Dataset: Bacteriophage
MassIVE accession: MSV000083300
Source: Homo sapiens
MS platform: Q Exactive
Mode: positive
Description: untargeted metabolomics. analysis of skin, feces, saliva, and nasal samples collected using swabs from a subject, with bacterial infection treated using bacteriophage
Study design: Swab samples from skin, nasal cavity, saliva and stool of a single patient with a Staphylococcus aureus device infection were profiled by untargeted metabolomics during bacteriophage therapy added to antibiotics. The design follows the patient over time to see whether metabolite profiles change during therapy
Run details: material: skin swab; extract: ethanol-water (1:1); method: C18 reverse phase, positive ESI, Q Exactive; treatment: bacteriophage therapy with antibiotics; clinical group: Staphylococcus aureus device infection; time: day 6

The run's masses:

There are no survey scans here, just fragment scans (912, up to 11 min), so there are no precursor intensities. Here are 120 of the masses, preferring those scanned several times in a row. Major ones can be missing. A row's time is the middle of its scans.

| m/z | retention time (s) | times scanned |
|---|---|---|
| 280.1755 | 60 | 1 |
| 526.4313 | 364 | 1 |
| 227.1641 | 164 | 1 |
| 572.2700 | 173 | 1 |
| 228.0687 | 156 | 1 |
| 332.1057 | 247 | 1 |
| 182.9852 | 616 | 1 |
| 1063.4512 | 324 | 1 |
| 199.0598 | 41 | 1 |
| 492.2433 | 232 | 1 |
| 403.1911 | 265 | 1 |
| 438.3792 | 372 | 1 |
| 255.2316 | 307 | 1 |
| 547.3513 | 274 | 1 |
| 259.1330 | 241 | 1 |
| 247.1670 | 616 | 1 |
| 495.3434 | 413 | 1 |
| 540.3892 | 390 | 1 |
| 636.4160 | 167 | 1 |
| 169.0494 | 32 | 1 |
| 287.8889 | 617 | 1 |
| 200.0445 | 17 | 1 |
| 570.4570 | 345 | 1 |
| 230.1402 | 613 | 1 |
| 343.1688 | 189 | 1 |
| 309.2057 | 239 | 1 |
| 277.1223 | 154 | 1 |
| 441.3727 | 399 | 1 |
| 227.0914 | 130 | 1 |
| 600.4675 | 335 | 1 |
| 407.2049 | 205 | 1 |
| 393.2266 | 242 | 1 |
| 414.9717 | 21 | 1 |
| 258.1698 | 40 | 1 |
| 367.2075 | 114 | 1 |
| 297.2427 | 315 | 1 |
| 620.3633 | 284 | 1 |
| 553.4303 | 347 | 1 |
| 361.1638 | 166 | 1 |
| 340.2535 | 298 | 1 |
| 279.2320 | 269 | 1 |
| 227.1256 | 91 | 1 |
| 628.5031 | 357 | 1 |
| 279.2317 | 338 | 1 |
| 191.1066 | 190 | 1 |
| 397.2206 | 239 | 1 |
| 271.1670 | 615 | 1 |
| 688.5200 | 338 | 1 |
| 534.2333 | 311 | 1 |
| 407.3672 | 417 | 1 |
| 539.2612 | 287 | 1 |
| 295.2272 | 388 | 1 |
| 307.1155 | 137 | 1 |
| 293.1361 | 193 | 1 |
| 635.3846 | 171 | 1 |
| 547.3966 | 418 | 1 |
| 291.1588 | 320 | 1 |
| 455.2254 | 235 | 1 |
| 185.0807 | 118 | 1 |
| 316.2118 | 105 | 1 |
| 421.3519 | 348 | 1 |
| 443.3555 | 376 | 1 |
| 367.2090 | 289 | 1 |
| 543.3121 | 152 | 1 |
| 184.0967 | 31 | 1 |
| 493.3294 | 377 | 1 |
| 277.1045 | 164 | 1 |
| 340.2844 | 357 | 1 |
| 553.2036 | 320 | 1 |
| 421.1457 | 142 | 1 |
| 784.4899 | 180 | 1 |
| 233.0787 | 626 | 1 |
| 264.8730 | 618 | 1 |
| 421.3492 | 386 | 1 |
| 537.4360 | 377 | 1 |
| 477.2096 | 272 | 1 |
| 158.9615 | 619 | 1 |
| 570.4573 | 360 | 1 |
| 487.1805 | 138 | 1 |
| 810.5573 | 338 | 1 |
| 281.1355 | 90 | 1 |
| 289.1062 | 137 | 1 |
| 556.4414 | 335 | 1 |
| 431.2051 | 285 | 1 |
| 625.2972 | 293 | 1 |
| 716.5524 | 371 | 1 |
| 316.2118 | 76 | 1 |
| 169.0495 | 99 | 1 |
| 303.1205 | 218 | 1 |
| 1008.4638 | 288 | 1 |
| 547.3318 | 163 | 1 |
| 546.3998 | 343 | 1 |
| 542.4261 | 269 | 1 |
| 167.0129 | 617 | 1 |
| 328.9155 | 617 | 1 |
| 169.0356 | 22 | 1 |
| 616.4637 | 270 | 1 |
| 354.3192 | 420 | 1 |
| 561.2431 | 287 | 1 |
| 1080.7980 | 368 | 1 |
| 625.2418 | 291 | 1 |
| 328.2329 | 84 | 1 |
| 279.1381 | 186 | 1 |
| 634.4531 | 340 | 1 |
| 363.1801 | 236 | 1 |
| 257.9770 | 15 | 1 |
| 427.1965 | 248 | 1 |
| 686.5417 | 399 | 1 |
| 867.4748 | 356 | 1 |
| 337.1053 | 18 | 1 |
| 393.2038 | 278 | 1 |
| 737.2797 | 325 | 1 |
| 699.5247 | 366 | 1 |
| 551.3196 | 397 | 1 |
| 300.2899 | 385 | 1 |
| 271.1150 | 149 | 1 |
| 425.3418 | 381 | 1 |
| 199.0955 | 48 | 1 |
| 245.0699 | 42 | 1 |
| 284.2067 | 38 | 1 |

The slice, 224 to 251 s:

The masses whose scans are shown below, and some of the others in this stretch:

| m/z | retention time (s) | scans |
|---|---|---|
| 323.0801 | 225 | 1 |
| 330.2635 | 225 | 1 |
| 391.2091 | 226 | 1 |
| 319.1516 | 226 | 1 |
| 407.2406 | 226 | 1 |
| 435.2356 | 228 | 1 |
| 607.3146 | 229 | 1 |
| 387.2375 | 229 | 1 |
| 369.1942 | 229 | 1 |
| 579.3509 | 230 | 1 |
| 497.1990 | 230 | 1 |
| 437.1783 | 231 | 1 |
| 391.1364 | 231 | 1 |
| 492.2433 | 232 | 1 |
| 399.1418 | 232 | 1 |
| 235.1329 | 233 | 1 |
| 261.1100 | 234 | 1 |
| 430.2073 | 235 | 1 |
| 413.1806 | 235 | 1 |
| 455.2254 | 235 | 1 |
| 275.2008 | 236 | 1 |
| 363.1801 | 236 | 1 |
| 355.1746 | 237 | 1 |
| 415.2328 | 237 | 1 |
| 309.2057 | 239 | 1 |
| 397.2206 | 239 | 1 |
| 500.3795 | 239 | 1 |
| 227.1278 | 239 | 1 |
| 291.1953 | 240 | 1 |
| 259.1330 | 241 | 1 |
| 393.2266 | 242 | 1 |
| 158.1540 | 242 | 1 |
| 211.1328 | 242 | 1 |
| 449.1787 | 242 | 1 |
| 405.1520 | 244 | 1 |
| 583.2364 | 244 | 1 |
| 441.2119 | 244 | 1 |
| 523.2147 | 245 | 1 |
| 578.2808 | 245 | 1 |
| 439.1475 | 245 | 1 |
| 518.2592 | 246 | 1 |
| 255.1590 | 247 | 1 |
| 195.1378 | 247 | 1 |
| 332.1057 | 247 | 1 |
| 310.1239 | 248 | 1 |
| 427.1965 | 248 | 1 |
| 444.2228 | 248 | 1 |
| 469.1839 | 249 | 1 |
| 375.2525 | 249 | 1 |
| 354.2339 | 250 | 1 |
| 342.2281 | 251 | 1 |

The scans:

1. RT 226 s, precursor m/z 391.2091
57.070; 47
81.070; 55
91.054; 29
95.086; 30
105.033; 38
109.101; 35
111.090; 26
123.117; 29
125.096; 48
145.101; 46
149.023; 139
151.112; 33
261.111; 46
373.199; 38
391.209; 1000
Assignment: Best ion formula, uncertain: C20H32NaO6+.
Peaks:
m/z 391.209 C20H32NaO6+ precursor
m/z 373.199 C20H30NaO5+ loss of H2O
m/z 151.112 C10H15O+
m/z 149.023 C8H5O3+
m/z 145.101 C11H13+
m/z 125.096 C8H13O+
m/z 123.117 C9H15+
m/z 109.101 C8H13+
m/z 105.033 C7H5O+
m/z 95.086 C7H11+
m/z 91.054 C7H7+
m/z 81.070 C6H9+
m/z 57.070 C4H9+

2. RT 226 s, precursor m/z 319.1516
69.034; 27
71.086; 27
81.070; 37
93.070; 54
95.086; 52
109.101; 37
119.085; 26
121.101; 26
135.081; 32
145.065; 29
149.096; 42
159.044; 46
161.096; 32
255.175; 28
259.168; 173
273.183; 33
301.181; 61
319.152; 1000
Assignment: Best ion formula, uncertain: C16H24NaO5+. This ion alone may not settle the call.
Peaks:
m/z 319.152 C16H24NaO5+ precursor
m/z 161.096 C11H13O+ loss of C5H11NaO4
m/z 159.044 C10H7O2+
m/z 149.096 C10H13O+ loss of C6H11NaO4
m/z 145.065 C10H9O+
m/z 135.081 C9H11O+ loss of C7H13NaO4
m/z 121.101 C9H13+ loss of C7H11NaO5
m/z 119.085 C9H11+
m/z 109.101 C8H13+
m/z 95.086 C7H11+
m/z 93.070 C7H9+
m/z 81.070 C6H9+
m/z 71.086 C5H11+
m/z 69.034 C4H5O+

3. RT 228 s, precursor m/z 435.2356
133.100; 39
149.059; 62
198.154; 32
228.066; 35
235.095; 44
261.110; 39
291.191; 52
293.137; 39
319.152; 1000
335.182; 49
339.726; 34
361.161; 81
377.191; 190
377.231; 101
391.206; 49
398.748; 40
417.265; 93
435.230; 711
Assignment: Ranked ion formulas (unconfirmed): C22H36NaO7+ 0.19.

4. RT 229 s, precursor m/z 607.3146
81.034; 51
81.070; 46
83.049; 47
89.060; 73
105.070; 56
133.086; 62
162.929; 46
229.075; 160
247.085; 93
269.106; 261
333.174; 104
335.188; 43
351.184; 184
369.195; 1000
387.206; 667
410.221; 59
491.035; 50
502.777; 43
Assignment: Best ion formula, uncertain: C33H43N4O7+. A better scan would help confirm this.
Peaks:
m/z 410.221 C27H28N3O+ loss of C6H15NO6
m/z 387.206 C25H27N2O2+
m/z 369.195 C22H27NO4+•
m/z 351.184 C22H25NO3+•
m/z 335.188 C20H23N4O+
m/z 333.174 C22H23NO2+•
m/z 229.075 C16H9N2+
m/z 105.070 C8H9+
m/z 83.049 C5H7O+
m/z 81.070 C6H9+
m/z 81.034 C5H5O+

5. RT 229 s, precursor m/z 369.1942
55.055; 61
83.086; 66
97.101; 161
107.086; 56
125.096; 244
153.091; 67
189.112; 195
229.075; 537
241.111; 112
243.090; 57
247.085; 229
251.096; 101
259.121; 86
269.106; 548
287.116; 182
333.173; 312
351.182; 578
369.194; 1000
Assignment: Ranked ion formulas (unconfirmed): C16H33O7S+ 0.89. Top candidate: [M+H]+ of C16H32O7S. If C16H33O7S+: assigned ions: 351.182 C16H31O6S+, 333.173 C16H29O5S+, 287.116 C10H23O7S+, 269.106 C10H21O6S+, 251.096 C10H19O5S+, 243.090 C8H19O6S+, 241.111 C9H21O5S+, 229.075 C7H17O6S+, 189.112 C9H17O4+, 153.091 C9H13O2+, 125.096 C8H13O+, 107.086 C8H11+, 97.101 C7H13+, 83.086 C6H11+, 55.055 C4H7+. Precursor loses 2 H2O to 333.173.

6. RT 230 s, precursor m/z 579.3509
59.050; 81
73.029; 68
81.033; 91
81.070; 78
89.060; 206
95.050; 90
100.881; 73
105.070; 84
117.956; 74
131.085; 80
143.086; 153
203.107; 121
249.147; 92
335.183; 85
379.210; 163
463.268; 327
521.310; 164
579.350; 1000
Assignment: Ranked ion formulas (unconfirmed): C30H52NaO9+ 0.46. Low-mass fragments fit 143.086 C11H11+, 131.085 C10H11+, 105.070 C8H9+, 95.050 C6H7O+, 89.060 C4H9O2+, 81.070 C6H9+, 81.033 C5H5O+, 73.029 C3H5O2+, 59.050 C3H7O+. Often a marker: 89.060 (polyethylene glycol unit); isomers are possible.

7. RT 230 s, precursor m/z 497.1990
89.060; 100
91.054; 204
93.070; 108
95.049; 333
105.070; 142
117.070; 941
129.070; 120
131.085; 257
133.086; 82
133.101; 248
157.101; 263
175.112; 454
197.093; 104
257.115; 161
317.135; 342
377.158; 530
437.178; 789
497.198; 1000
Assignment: C22H34NaO11+; most likely C22H34O11 as [M+Na]+. No structure assigned.
Peaks:
m/z 497.198 C22H34NaO11+ precursor
m/z 437.178 C20H30NaO9+ loss of C2H4O2
m/z 377.158 C18H26NaO7+ loss of C4H8O4
m/z 317.135 C16H22NaO5+ loss of C6H12O6
m/z 257.115 C14H18NaO3+
m/z 197.093 C12H14NaO+
m/z 175.112 C12H15O+
m/z 157.101 C12H13+
m/z 133.101 C10H13+
m/z 133.086 C6H13O3+
m/z 131.085 C10H11+
m/z 129.070 C10H9+
m/z 117.070 C9H9+
m/z 105.070 C8H9+
m/z 95.049 C6H7O+
m/z 93.070 C7H9+
m/z 91.054 C7H7+
m/z 89.060 C4H9O2+

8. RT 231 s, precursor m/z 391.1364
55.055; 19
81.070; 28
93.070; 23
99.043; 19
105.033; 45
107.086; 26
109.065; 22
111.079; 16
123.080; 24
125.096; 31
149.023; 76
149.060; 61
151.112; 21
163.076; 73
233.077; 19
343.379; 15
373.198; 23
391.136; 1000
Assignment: Best ion formula, uncertain: C18H24NaO8+. A better scan would help confirm this.
Peaks:
m/z 391.136 C18H24NaO8+ precursor
m/z 163.076 C10H11O2+
m/z 151.112 C10H15O+
m/z 149.060 C9H9O2+
m/z 149.023 C8H5O3+
m/z 125.096 C8H13O+
m/z 123.080 C8H11O+
m/z 109.065 C7H9O+
m/z 107.086 C8H11+
m/z 105.033 C7H5O+
m/z 99.043 C5H7O2+
m/z 93.070 C7H9+
m/z 81.070 C6H9+
m/z 55.055 C4H7+

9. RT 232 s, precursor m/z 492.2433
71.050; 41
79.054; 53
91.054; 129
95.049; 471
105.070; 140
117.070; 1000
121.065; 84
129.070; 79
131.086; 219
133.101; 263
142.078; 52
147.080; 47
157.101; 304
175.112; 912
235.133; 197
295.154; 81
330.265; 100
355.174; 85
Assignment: Appears at about the same time as scan 7, and the two masses fit one molecule, C22H34O11, as [M+Na]+ there and [M+NH4]+ here. The ion is then C22H38NO11+.
Peaks:
m/z 355.174 C18H27O7+ loss of C4H11NO4
m/z 330.265 C18H36NO4+ loss of C4H2O7
m/z 295.154 C16H23O5+ loss of C6H15NO6
m/z 235.133 C14H19O3+
m/z 175.112 C12H15O+
m/z 157.101 C12H13+
m/z 147.080 C10H11O+
m/z 133.101 C10H13+
m/z 131.086 C10H11+
m/z 129.070 C10H9+
m/z 121.065 C8H9O+
m/z 117.070 C9H9+
m/z 105.070 C8H9+
m/z 95.049 C6H7O+
m/z 91.054 C7H7+
m/z 79.054 C6H7+
m/z 71.050 C4H7O+

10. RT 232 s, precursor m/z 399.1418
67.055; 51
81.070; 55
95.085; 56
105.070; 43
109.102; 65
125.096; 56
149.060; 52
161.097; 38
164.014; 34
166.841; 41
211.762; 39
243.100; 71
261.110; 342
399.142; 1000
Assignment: C20H24NaO7+; most likely C20H24O7 as [M+Na]+. No structure assigned.
Peaks:
m/z 399.142 C20H24NaO7+ precursor
m/z 261.110 C13H18NaO4+ loss of C7H6O3
m/z 243.100 C13H16NaO3+ loss of C7H8O4
m/z 161.097 C11H13O+
m/z 149.060 C9H9O2+
m/z 125.096 C8H13O+
m/z 109.102 C8H13+
m/z 105.070 C8H9+
m/z 95.085 C7H11+
m/z 81.070 C6H9+
m/z 67.055 C5H7+
Possible structures for C20H24O7 [M+Na]+ (probability):
0.25 Tripdiolide, CC(C)C12OC1C1OC13C1(C)CC(O)C4=C(COC4=O)C1CC1OC13C2O
0.03 Triptolidenol, CC(C)(O)C12OC1C1OC13C1(C)CCC4=C(COC4=O)C1CC1OC13C2O
0.72 something else

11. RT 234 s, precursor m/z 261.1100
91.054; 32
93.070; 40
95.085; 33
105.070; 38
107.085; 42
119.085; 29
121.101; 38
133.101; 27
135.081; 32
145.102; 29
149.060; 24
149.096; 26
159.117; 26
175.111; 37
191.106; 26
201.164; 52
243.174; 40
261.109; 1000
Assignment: Best ion formula, uncertain: C13H18NaO4+. This ion alone may not settle the call.
Peaks:
m/z 261.109 C13H18NaO4+ precursor
m/z 191.106 C12H15O2+ loss of CH3NaO2
m/z 175.111 C12H15O+ loss of CH3NaO3
m/z 159.117 C12H15+ loss of CH3NaO4
m/z 149.096 C10H13O+ loss of C3H5NaO3
m/z 149.060 C9H9O2+ loss of C4H9NaO2
m/z 145.102 C11H13+ loss of C2H5NaO4
m/z 135.081 C9H11O+ loss of C4H7NaO3
m/z 133.101 C10H13+ loss of C3H5NaO4
m/z 121.101 C9H13+ loss of C4H5NaO4
m/z 119.085 C9H11+ loss of C4H7NaO4
m/z 107.085 C8H11+ loss of C5H7NaO4
m/z 105.070 C8H9+ loss of C5H9NaO4
m/z 95.085 C7H11+ loss of C6H7NaO4
m/z 93.070 C7H9+ loss of C6H9NaO4
m/z 91.054 C7H7+ loss of C6H11NaO4

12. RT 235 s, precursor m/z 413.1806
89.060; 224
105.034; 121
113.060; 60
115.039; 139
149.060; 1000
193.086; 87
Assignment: C20H29O9+; most likely C20H28O9 as [M+H]+. No structure assigned. Class: Benzene and substituted derivatives.
Peaks:
m/z 193.086 C11H13O3+
m/z 149.060 C9H9O2+
m/z 115.039 C5H7O3+
m/z 113.060 C6H9O2+
m/z 105.034 C7H5O+
m/z 89.060 C4H9O2+

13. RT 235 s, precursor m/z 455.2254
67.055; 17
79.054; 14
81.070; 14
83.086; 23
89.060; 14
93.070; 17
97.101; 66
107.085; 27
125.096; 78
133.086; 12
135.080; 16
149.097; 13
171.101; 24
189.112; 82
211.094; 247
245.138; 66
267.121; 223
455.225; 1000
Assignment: Best ion formula, uncertain: C21H36NaO9+.
Peaks:
m/z 455.225 C21H36NaO9+ precursor
m/z 267.121 C12H20NaO5+ loss of C9H16O4
m/z 245.138 C12H21O5+
m/z 211.094 C9H16NaO4+
m/z 189.112 C9H17O4+
m/z 171.101 C9H15O3+
m/z 135.080 C9H11O+
m/z 133.086 C6H13O3+
m/z 125.096 C8H13O+
m/z 107.085 C8H11+
m/z 97.101 C7H13+
m/z 93.070 C7H9+
m/z 89.060 C4H9O2+
m/z 83.086 C6H11+
m/z 81.070 C6H9+
m/z 79.054 C6H7+
m/z 67.055 C5H7+

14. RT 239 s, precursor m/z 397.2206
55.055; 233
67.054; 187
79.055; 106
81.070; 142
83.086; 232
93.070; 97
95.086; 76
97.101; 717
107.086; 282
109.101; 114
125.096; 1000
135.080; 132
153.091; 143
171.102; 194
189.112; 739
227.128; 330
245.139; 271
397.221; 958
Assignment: Best ion formula, uncertain: C21H33O7+. This ion alone may not settle the call.
Peaks:
m/z 397.221 C21H33O7+ precursor
m/z 245.139 C12H21O5+ loss of C9H12O2
m/z 227.128 C12H19O4+ loss of C9H14O3
m/z 189.112 C9H17O4+
m/z 171.102 C9H15O3+
m/z 153.091 C9H13O2+
m/z 135.080 C9H11O+
m/z 125.096 C8H13O+
m/z 109.101 C8H13+
m/z 107.086 C8H11+
m/z 97.101 C7H13+
m/z 95.086 C7H11+
m/z 93.070 C7H9+
m/z 83.086 C6H11+
m/z 81.070 C6H9+
m/z 79.055 C6H7+
m/z 67.054 C5H7+
m/z 55.055 C4H7+

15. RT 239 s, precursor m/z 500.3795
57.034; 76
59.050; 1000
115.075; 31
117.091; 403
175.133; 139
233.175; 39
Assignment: [M+NH4]+ of C24H50O9, probably PPG (8), CC(O)COC(C)COC(C)COC(C)COC(C)COC(C)COC(C)COC(C)CO.
Peaks:
m/z 175.133 C9H19O3+
m/z 117.091 C6H13O2+
m/z 59.050 C3H7O+
m/z 57.034 C3H5O+
Possible structures for C24H50O9 [M+NH4]+ (probability):
0.72 PPG (8), CC(O)COC(C)COC(C)COC(C)COC(C)COC(C)COC(C)COC(C)CO
0.06 CC(O)COC(C)COC(C)COC(C)COCC(C)OCC(C)OCC(C)OCC(C)O
0.22 something else

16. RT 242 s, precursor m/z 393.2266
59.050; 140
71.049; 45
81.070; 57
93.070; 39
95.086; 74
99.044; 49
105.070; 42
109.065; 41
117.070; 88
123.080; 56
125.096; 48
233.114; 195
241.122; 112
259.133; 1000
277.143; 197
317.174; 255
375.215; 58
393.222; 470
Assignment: Level 4: C22H33O6+.
Peaks:
m/z 375.215 C22H31O5+ loss of H2O
m/z 317.174 C19H25O4+ loss of C3H8O2
m/z 277.143 C16H21O4+ loss of C6H12O2
m/z 259.133 C16H19O3+ loss of C6H14O3
m/z 125.096 C8H13O+
m/z 123.080 C8H11O+
m/z 117.070 C9H9+
m/z 109.065 C7H9O+
m/z 105.070 C8H9+
m/z 99.044 C5H7O2+
m/z 95.086 C7H11+
m/z 81.070 C6H9+
m/z 71.049 C4H7O+
m/z 59.050 C3H7O+

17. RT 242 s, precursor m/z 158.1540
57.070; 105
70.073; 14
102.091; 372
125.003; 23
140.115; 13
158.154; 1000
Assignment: Ion formula C9H20NO+; adduct and structure open. A better scan would help confirm this.
Peaks:
m/z 158.154 C9H20NO+ precursor
m/z 102.091 C5H12NO+ loss of C4H8
m/z 57.070 C4H9+ loss of C5H11NO

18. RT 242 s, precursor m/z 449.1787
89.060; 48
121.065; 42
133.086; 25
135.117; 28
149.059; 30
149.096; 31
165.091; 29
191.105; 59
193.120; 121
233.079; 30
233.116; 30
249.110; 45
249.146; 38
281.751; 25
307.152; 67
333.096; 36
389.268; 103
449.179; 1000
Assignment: Best ion formula, uncertain: C21H30NaO9+. A better scan would help confirm this.
Peaks:
m/z 449.179 C21H30NaO9+ precursor
m/z 333.096 C15H18NaO7+ loss of C6H12O2
m/z 307.152 C15H24NaO5+ loss of C6H6O4
m/z 249.146 C13H22NaO3+
m/z 249.110 C12H18NaO4+
m/z 233.116 C12H18NaO3+
m/z 233.079 C11H14NaO4+
m/z 193.120 C10H18NaO2+
m/z 191.105 C10H16NaO2+
m/z 165.091 C10H13O2+
m/z 149.096 C10H13O+
m/z 149.059 C9H9O2+
m/z 135.117 C10H15+
m/z 133.086 C6H13O3+
m/z 121.065 C8H9O+
m/z 89.060 C4H9O2+

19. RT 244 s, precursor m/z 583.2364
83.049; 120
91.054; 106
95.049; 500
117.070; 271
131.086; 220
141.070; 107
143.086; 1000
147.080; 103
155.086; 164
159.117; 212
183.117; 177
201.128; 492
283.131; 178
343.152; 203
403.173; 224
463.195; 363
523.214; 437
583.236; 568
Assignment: Best ion formula, uncertain: C26H40NaO13+.
Peaks:
m/z 583.236 C26H40NaO13+ precursor
m/z 523.214 C24H36NaO11+ loss of C2H4O2
m/z 403.173 C20H28NaO7+ loss of C6H12O6
m/z 343.152 C18H24NaO5+
m/z 283.131 C16H20NaO3+
m/z 201.128 C14H17O+
m/z 183.117 C14H15+
m/z 159.117 C12H15+
m/z 155.086 C12H11+
m/z 147.080 C10H11O+
m/z 143.086 C11H11+
m/z 141.070 C11H9+
m/z 131.086 C10H11+
m/z 117.070 C9H9+
m/z 95.049 C6H7O+
m/z 91.054 C7H7+
m/z 83.049 C5H7O+

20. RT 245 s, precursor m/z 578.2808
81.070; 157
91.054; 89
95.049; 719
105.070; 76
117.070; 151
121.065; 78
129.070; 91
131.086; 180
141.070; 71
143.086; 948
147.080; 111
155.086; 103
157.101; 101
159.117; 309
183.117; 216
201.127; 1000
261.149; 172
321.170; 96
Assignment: C26H44NO13+; most likely C26H40O13 as [M+NH4]+. No structure assigned.
Peaks:
m/z 321.170 C18H25O5+
m/z 261.149 C16H21O3+
m/z 201.127 C14H17O+
m/z 183.117 C14H15+
m/z 159.117 C12H15+
m/z 157.101 C12H13+
m/z 155.086 C12H11+
m/z 147.080 C10H11O+
m/z 143.086 C11H11+
m/z 141.070 C11H9+
m/z 131.086 C10H11+
m/z 129.070 C10H9+
m/z 121.065 C8H9O+
m/z 117.070 C9H9+
m/z 105.070 C8H9+
m/z 95.049 C6H7O+
m/z 91.054 C7H7+
m/z 81.070 C6H9+

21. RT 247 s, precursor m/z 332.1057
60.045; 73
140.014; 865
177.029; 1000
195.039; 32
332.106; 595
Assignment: Best ion formula, uncertain: C12H24NNaO4PS+.
Peaks:
m/z 332.106 C12H24NNaO4PS+ precursor
m/z 177.029 C4H11NaO4P+ loss of C8H13NS
m/z 60.045 C2H6NO+

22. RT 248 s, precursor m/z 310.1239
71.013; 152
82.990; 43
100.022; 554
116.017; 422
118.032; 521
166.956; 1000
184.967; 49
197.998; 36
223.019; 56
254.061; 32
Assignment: Best ion formula, uncertain: C12H25NO4PS+.
Peaks:
m/z 223.019 C7H12O4PS+ loss of C5H13N
m/z 166.956 C3H4O4PS+ loss of C9H21N
m/z 118.032 C4H8NOS+ loss of C8H17O3P
m/z 116.017 C4H6NOS+ loss of C8H19O3P
m/z 100.022 C4H6NS+
m/z 82.990 H4O3P+
Possible structures for C12H24NO4PS [M+H]+ (probability):
0.13 CCCCOP(=O)(OCCCC)SC=CC(=O)NC (in silico)
0.87 something else

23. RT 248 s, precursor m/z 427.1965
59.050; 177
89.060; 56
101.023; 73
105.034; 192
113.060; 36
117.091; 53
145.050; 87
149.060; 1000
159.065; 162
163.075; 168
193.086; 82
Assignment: Ranked ion formulas (unconfirmed): C21H31O9+ 0.90. Top candidate: [M+H]+ of C21H30O9. If C21H31O9+: peaks explained: 193.086 C11H13O3+, 163.075 C10H11O2+, 159.065 C7H11O4+, 149.060 C9H9O2+, 145.050 C6H9O4+, 117.091 C6H13O2+, 105.034 C7H5O+, 101.023 C4H5O3+, 89.060 C4H9O2+, 59.050 C3H7O+.

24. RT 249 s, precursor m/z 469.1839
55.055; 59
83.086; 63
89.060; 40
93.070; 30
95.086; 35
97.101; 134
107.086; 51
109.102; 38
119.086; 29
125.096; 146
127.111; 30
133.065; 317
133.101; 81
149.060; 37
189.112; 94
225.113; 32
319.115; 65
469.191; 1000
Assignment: Low-mass fragments fit 133.101 C10H13+, 125.096 C8H13O+, 119.086 C9H11+, 109.102 C8H13+, 107.086 C8H11+, 97.101 C7H13+, 95.086 C7H11+, 93.070 C7H9+, 89.060 C4H9O2+, 83.086 C6H11+, 55.055 C4H7+.

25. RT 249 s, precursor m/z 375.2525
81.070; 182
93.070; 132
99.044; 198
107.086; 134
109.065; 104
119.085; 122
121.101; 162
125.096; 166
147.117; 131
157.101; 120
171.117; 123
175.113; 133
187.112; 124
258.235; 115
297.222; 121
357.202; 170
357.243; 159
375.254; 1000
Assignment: [M+H]+ of C23H34O4; a weak lead is 21-acetoxypregnenolone, CC(=O)OCC(=O)C1CCC2C3CC=C4CC(O)CCC4(C)C3CCC12C or something close to it.
Peaks:
m/z 375.254 C23H35O4+ precursor
m/z 357.243 C23H33O3+ loss of H2O
m/z 297.222 C21H29O+ loss of C2H6O3
m/z 258.235 C19H30+•
m/z 187.112 C13H15O+ loss of C10H20O3
m/z 171.117 C13H15+
m/z 157.101 C12H13+
m/z 147.117 C11H15+
m/z 125.096 C8H13O+
m/z 121.101 C9H13+
m/z 119.085 C9H11+
m/z 109.065 C7H9O+
m/z 107.086 C8H11+
m/z 99.044 C5H7O2+
m/z 93.070 C7H9+
m/z 81.070 C6H9+
Possible structures for C23H34O4 [M+H]+ (probability):
0.41 21-acetoxypregnenolone, CC(=O)OCC(=O)C1CCC2C3CC=C4CC(O)CCC4(C)C3CCC12C
0.22 Calcitroate, C=C1C(=CC=C2CCCC3(C)C2CCC3C(C)CC(=O)O)CC(O)CC1O
0.07 CC(=O)OC1CCC2(C)C(=CCC3C2CCC2(C)C3CCC2(O)C(C)=O)C1
0.06 CC(=O)OC1CCC2(C)C(CCC3C4CCC(C(C)=O)C4(C)CC(=O)C32)C1
0.24 something else

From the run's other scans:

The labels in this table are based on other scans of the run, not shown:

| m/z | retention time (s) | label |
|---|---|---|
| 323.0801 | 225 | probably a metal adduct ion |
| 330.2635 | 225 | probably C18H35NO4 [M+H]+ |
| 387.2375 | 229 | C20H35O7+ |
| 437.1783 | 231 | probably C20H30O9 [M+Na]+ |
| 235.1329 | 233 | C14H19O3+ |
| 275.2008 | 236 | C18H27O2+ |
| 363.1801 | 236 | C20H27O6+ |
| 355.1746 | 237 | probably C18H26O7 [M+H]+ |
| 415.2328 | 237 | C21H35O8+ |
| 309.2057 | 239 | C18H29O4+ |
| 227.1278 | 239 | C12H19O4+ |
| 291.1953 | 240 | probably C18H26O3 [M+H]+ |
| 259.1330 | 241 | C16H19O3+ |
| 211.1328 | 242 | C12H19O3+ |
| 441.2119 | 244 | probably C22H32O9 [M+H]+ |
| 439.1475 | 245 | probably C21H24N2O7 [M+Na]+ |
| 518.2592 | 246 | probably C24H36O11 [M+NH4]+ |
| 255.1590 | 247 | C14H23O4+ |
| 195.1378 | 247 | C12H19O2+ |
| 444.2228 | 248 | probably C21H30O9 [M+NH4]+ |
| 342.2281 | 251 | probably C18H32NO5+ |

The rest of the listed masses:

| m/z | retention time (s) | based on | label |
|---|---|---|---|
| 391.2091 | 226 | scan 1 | tentatively C20H32NaO6+ |
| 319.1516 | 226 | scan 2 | tentatively C16H24NaO5+ |
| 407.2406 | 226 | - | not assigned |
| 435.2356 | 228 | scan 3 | not assigned |
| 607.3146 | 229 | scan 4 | tentatively C33H43N4O7+ |
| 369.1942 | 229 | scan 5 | not assigned |
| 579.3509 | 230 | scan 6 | not assigned |
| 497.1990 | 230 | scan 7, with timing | probably [M+Na]+ of the molecule that gives 492.2433 (C22H34O11) |
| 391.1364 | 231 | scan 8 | tentatively C18H24NaO8+ |
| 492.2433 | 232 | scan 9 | probably C22H34O11 [M+NH4]+ |
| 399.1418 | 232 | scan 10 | probably C20H24O7 [M+Na]+ |
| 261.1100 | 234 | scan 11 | tentatively C13H18NaO4+ |
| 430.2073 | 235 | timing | probably [M+NH4]+ of the molecule that gives 413.1806 (C20H28O9) |
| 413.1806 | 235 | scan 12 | probably C20H28O9 [M+H]+ |
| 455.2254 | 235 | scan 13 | tentatively C21H36NaO9+ |
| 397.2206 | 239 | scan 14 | tentatively C21H33O7+ |
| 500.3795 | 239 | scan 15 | likely PPG (8), C24H50O9 [M+NH4]+, usually a lab contaminant |
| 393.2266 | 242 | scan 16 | C22H33O6+ |
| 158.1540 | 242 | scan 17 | probably C9H20NO+ |
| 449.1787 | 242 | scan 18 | tentatively C21H30NaO9+ |
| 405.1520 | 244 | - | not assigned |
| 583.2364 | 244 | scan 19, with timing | probably [M+Na]+ of the molecule that gives 578.2808 (C26H40O13) |
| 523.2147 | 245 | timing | probably [M+Na]+ of the molecule that gives 518.2592 (C24H36O11) |
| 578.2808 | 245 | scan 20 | probably C26H40O13 [M+NH4]+ |
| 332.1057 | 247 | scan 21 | tentatively C12H24NNaO4PS+ |
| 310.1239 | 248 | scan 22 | tentatively C12H25NO4PS+ |
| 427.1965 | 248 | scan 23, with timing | probably [M+H]+ of the molecule that gives 444.2228 (C21H30O9) |
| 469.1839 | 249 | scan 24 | not assigned |
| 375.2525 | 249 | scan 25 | tentatively 21-acetoxypregnenolone or an isomer, C23H34O4 [M+H]+ |
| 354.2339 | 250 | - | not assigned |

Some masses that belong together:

- At 232 s, 2 masses probably come from one molecule, C22H34O11: 492.2433 [M+NH4]+ and 497.1990 [M+Na]+.
- At 235 s, 2 masses probably come from one molecule, C20H28O9: 413.1806 [M+H]+ and 430.2073 [M+NH4]+.
- At 245 s, 2 masses probably come from one molecule, C26H40O13: 578.2808 [M+NH4]+ and 583.2364 [M+Na]+.
- At 246 s, 2 masses probably come from one molecule, C24H36O11: 518.2592 [M+NH4]+ and 523.2147 [M+Na]+.
- At 248 s, 2 masses probably come from one molecule, C21H30O9: 444.2228 [M+NH4]+ and 427.1965 [M+H]+.